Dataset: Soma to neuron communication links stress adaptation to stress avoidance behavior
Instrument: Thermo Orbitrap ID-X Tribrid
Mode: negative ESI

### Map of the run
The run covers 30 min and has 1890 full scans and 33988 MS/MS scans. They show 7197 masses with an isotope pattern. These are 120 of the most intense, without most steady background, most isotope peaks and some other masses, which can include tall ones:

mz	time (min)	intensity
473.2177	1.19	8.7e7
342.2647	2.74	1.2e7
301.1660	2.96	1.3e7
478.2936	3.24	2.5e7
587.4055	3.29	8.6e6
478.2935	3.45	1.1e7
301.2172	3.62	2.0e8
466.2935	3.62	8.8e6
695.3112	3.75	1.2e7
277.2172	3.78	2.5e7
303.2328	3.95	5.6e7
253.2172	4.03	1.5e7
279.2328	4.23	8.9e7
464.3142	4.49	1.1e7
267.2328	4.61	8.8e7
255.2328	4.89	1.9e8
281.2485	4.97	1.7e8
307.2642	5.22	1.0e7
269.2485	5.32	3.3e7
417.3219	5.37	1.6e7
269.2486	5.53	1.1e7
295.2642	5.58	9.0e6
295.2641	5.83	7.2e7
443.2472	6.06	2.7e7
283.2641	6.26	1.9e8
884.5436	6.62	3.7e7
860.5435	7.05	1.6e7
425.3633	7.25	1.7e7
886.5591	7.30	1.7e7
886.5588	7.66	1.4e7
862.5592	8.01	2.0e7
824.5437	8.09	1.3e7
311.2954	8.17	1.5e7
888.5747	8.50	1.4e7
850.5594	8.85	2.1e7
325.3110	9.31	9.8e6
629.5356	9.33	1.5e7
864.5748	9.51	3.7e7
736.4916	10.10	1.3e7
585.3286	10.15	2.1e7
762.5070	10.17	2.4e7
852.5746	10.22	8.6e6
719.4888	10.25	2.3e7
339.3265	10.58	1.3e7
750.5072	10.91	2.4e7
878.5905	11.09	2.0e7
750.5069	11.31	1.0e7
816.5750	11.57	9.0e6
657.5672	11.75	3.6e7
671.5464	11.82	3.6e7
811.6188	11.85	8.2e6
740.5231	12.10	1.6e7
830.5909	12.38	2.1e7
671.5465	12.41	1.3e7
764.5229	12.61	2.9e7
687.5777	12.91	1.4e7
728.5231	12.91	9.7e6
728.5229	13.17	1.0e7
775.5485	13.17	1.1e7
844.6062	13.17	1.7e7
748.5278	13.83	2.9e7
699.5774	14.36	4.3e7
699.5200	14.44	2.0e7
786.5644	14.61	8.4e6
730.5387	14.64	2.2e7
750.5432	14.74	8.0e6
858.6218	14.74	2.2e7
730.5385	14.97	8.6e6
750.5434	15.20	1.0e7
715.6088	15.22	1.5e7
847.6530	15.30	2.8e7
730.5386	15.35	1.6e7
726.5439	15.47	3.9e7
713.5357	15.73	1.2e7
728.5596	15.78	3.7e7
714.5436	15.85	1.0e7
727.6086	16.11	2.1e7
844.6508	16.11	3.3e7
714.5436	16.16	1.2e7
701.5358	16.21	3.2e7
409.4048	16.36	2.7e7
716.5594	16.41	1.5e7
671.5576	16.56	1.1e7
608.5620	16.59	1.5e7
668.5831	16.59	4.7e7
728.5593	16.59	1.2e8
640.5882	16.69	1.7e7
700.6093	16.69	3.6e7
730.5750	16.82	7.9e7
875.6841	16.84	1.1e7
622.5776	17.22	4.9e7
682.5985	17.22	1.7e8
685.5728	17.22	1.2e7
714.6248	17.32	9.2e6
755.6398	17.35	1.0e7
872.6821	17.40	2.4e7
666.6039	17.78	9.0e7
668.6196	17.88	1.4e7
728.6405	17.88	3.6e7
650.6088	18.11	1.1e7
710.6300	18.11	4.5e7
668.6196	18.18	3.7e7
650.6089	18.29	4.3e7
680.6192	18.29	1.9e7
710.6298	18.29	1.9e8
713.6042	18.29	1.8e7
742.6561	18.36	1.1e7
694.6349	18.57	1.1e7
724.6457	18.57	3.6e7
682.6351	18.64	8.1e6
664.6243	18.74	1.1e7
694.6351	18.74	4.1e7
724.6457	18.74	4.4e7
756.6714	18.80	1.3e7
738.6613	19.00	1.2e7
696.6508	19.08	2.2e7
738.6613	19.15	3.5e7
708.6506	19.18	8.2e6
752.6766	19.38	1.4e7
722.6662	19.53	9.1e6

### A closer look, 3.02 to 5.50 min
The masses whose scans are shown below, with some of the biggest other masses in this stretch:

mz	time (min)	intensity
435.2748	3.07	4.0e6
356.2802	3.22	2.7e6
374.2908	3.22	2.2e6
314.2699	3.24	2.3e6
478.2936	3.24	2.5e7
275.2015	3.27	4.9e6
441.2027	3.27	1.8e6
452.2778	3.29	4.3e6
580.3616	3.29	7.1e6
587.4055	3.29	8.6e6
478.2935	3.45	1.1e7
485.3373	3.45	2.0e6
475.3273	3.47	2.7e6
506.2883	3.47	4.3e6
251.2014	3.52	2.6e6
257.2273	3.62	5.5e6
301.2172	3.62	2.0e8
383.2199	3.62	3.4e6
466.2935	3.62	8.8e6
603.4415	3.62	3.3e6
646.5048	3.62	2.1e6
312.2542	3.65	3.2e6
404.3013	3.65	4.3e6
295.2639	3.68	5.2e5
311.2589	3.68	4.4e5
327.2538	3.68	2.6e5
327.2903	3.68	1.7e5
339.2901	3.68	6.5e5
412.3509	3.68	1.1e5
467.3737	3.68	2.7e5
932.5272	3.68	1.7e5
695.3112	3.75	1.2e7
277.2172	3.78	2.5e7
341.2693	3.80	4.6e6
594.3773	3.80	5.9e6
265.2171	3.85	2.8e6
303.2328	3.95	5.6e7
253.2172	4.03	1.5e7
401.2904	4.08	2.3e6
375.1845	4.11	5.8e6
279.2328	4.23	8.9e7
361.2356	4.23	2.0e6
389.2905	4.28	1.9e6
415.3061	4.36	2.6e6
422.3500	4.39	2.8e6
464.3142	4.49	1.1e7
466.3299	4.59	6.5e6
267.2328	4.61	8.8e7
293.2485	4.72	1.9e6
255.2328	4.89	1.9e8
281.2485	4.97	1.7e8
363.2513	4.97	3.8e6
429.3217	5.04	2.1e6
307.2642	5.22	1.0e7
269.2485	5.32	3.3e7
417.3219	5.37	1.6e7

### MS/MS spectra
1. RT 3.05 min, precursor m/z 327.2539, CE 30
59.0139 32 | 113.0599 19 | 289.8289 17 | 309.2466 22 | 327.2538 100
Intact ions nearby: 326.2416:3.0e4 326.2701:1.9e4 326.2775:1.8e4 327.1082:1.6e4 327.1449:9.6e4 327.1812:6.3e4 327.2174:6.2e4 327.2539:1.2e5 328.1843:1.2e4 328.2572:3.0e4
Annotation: Ion formula C19H35O4-; adduct and structure open.

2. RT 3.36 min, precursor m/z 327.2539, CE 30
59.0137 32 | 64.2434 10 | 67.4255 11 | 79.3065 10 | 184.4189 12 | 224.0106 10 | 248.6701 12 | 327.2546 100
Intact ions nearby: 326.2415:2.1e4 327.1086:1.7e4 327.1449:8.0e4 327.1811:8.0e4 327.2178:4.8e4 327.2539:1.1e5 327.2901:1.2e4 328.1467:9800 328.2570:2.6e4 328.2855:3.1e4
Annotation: Ion formula C19H35O4-; adduct and structure open. A better scan would help confirm this. The spectrum may be mixed.

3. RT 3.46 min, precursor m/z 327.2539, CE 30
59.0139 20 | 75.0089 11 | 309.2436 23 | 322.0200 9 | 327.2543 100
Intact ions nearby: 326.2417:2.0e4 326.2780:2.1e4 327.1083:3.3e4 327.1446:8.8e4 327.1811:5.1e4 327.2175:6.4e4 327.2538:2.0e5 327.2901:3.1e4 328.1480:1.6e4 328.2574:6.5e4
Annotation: Ion formula C19H35O4-; adduct and structure open.

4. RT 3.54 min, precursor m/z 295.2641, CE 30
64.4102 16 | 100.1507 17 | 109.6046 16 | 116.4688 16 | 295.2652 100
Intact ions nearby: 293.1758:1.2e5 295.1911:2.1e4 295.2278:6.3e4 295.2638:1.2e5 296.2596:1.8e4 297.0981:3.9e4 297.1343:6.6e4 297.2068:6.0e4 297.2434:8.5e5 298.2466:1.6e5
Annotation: Ion formula C19H35O2-; adduct and structure open. A better scan would help confirm this.

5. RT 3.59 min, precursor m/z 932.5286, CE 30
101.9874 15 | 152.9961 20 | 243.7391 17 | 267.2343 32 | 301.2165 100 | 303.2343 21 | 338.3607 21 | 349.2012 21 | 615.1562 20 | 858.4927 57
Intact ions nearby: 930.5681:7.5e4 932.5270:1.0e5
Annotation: A weak lead: PC 40:10;O3, C48H76NO11P, [M+CH3COO]-.

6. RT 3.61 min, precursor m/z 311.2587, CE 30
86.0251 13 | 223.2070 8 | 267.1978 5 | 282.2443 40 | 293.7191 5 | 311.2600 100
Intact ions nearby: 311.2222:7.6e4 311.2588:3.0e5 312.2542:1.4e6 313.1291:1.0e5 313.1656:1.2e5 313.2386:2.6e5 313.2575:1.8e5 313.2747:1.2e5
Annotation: Tentative composition C19H35O3-. A better scan would help confirm this.

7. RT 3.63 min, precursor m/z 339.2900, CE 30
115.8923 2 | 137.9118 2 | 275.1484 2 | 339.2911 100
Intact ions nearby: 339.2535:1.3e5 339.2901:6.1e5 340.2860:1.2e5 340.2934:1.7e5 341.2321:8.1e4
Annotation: Tentative composition C21H39O3-.

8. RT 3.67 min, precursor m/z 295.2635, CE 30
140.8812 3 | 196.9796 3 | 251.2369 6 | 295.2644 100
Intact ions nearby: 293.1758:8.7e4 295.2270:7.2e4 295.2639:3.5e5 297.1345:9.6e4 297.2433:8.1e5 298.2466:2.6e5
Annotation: Tentative composition C19H35O2-. May be an in-source fragment.

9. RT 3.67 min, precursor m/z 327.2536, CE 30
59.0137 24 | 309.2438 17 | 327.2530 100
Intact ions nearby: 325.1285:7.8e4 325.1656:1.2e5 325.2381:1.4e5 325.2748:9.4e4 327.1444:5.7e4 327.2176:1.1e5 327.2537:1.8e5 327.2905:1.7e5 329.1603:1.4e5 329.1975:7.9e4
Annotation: Fragment formulas: 309.2438 C19H33O3-, 59.0137 C2H3O2-. Ion formula C19H35O4-; adduct and structure open.

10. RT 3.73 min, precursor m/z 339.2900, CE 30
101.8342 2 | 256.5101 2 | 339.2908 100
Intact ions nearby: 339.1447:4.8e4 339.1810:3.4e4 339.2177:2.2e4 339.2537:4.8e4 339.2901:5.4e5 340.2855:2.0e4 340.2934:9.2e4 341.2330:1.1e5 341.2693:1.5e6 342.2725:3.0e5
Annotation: Tentative composition C21H39O3-. A better scan would help confirm this.

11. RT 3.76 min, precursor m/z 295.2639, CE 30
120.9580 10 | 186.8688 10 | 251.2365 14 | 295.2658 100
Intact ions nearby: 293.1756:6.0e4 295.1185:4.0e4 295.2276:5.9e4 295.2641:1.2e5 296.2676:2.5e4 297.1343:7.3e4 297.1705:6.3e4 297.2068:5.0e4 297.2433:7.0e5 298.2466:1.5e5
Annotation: Tentative composition C19H35O2-. May be an in-source fragment.

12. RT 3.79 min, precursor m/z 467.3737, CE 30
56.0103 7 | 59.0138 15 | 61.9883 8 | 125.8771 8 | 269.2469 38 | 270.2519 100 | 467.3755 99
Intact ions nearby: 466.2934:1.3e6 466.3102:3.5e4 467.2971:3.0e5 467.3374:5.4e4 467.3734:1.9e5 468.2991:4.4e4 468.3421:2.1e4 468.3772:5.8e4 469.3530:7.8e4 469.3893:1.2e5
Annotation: Tentative composition C28H51O5-. A better scan would help confirm this. The spectrum may be mixed.

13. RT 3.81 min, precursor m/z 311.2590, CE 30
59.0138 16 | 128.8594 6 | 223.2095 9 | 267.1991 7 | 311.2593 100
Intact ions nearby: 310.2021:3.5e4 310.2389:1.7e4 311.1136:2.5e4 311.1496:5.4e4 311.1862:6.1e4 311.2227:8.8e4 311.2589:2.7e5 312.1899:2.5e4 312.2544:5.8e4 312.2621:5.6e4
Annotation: Ion formula C19H35O3-; adduct and structure open. A better scan would help confirm this.

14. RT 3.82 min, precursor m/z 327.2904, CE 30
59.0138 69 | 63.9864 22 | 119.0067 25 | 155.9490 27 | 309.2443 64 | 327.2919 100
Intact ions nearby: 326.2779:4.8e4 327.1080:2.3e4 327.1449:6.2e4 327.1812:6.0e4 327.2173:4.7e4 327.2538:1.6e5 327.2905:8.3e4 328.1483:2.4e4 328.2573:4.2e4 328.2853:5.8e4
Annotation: Ion formula C20H39O3-; adduct and structure open. A better scan would help confirm this. The spectrum may be mixed.

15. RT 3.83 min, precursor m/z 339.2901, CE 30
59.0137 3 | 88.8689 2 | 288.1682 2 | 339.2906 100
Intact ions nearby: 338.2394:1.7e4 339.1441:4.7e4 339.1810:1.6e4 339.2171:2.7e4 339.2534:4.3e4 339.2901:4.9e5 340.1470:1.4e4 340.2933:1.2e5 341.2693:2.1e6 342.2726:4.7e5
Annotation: Tentative composition C21H39O3-. A better scan would help confirm this.

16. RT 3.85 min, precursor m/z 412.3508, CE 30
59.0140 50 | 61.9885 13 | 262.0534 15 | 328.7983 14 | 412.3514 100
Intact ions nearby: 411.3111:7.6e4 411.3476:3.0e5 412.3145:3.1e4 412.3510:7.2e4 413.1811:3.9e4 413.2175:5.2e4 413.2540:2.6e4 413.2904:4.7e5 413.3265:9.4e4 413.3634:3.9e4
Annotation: Ion formula C25H47O4-; adduct and structure open. What was isolated is the M+1 isotope of that ion.

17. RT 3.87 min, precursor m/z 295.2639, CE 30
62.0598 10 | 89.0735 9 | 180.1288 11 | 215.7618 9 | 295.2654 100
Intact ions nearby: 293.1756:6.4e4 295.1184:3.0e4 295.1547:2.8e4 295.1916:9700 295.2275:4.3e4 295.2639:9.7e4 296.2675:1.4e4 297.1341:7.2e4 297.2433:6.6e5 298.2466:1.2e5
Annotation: Tentative composition C19H35O2-. A better scan would help confirm this. The spectrum may be mixed.

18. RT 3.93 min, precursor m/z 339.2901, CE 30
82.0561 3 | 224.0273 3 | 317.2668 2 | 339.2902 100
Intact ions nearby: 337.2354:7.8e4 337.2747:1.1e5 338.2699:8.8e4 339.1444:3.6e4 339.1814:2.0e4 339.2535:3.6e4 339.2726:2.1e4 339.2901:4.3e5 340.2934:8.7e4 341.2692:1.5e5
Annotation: Tentative composition C21H39O3-.

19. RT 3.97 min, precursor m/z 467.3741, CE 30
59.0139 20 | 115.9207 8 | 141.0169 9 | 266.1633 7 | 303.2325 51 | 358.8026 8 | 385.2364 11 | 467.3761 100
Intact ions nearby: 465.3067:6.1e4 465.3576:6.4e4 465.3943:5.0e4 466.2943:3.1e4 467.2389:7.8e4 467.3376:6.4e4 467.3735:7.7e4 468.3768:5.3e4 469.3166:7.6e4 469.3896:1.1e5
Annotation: Unknown. The spectrum may be mixed.

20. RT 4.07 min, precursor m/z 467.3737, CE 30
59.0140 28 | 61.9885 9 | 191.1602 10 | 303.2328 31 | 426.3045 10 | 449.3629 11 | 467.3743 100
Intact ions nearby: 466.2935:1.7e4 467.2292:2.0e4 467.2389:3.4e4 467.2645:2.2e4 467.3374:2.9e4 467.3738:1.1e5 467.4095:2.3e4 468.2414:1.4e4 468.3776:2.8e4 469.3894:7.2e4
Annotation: Tentative composition C28H51O5-. A better scan would help confirm this. The spectrum may be mixed.

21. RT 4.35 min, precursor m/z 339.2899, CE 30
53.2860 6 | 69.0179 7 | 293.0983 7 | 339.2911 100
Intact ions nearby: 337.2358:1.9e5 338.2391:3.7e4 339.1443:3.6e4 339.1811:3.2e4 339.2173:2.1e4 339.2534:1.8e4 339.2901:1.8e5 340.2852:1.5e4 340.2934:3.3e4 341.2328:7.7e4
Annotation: Tentative composition C21H39O3-. A better scan would help confirm this.

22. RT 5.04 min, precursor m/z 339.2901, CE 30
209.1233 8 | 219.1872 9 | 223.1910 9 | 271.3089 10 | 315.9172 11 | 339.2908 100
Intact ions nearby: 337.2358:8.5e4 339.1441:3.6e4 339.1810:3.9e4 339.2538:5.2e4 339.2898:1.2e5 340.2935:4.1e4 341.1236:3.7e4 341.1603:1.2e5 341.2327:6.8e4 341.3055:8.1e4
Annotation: Tentative composition C21H39O3-. A better scan would help confirm this. The spectrum may be mixed.

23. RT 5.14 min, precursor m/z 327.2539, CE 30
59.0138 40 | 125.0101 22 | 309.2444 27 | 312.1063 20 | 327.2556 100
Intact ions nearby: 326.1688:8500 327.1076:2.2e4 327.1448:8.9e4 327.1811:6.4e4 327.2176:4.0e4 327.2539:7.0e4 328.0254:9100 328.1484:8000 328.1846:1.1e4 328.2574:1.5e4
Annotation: Peaks explained: 309.2444 C19H33O3-, 59.0138 C2H3O2-. Ion formula C19H35O4-; adduct and structure open.

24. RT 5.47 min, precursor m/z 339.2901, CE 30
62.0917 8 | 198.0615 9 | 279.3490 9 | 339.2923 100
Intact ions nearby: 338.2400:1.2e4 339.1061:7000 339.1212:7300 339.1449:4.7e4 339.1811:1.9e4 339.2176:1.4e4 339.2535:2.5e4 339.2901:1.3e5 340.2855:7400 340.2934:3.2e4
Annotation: Tentative composition C21H39O3-.

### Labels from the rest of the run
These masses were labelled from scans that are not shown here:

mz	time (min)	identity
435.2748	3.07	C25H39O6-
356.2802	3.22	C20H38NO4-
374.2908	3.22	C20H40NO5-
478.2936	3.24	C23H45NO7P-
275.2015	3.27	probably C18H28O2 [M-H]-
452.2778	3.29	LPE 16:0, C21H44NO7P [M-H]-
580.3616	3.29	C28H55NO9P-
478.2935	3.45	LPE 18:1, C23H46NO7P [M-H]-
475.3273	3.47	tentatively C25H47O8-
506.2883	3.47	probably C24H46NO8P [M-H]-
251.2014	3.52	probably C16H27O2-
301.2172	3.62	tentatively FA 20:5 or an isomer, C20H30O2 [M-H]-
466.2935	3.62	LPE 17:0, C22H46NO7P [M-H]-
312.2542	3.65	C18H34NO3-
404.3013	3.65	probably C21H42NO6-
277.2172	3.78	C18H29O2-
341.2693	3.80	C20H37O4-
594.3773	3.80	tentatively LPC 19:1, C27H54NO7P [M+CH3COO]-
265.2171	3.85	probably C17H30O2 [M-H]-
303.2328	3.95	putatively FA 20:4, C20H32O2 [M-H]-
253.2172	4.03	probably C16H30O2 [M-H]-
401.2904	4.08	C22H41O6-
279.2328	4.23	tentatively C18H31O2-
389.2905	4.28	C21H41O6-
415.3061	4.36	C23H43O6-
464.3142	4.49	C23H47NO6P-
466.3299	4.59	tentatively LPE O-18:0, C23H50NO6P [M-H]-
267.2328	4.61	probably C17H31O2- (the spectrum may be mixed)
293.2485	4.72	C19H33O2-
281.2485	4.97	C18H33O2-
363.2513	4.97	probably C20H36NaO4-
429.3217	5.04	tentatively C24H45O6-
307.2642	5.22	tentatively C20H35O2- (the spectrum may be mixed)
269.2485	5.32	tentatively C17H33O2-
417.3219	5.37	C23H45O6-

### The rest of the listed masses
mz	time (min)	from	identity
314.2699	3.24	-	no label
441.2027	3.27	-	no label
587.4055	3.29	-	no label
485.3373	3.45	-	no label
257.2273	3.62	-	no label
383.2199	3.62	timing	probably [M-H+CH3COONa]- of the molecule that gives 301.2172 (tentatively FA 20:5 or an isomer)
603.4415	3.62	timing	probably [2M-H]- of the molecule that gives 301.2172 (tentatively FA 20:5 or an isomer)
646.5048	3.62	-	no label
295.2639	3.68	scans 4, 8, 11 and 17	probably C19H35O2-
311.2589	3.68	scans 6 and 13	tentatively C19H35O3-
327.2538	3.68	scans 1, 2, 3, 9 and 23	C19H35O4-
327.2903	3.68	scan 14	probably C20H39O3- (the spectrum may be mixed)
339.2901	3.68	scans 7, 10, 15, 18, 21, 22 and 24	tentatively C21H39O3-
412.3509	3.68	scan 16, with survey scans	probably an isotope peak of 411.3476
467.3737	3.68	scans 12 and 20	tentatively C28H51O5- (the spectrum may be mixed)
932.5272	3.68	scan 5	tentatively PC 40:10;O3, C48H76NO11P [M+CH3COO]-
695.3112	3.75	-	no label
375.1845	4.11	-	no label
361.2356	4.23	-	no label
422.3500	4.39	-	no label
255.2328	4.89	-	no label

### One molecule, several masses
- At 3.62 min, 3 masses probably come from one molecule, tentatively FA 20:5 or an isomer (C20H30O2): 301.2172 [M-H]-, 383.2199 [M-H+CH3COONa]- and 603.4415 [2M-H]-.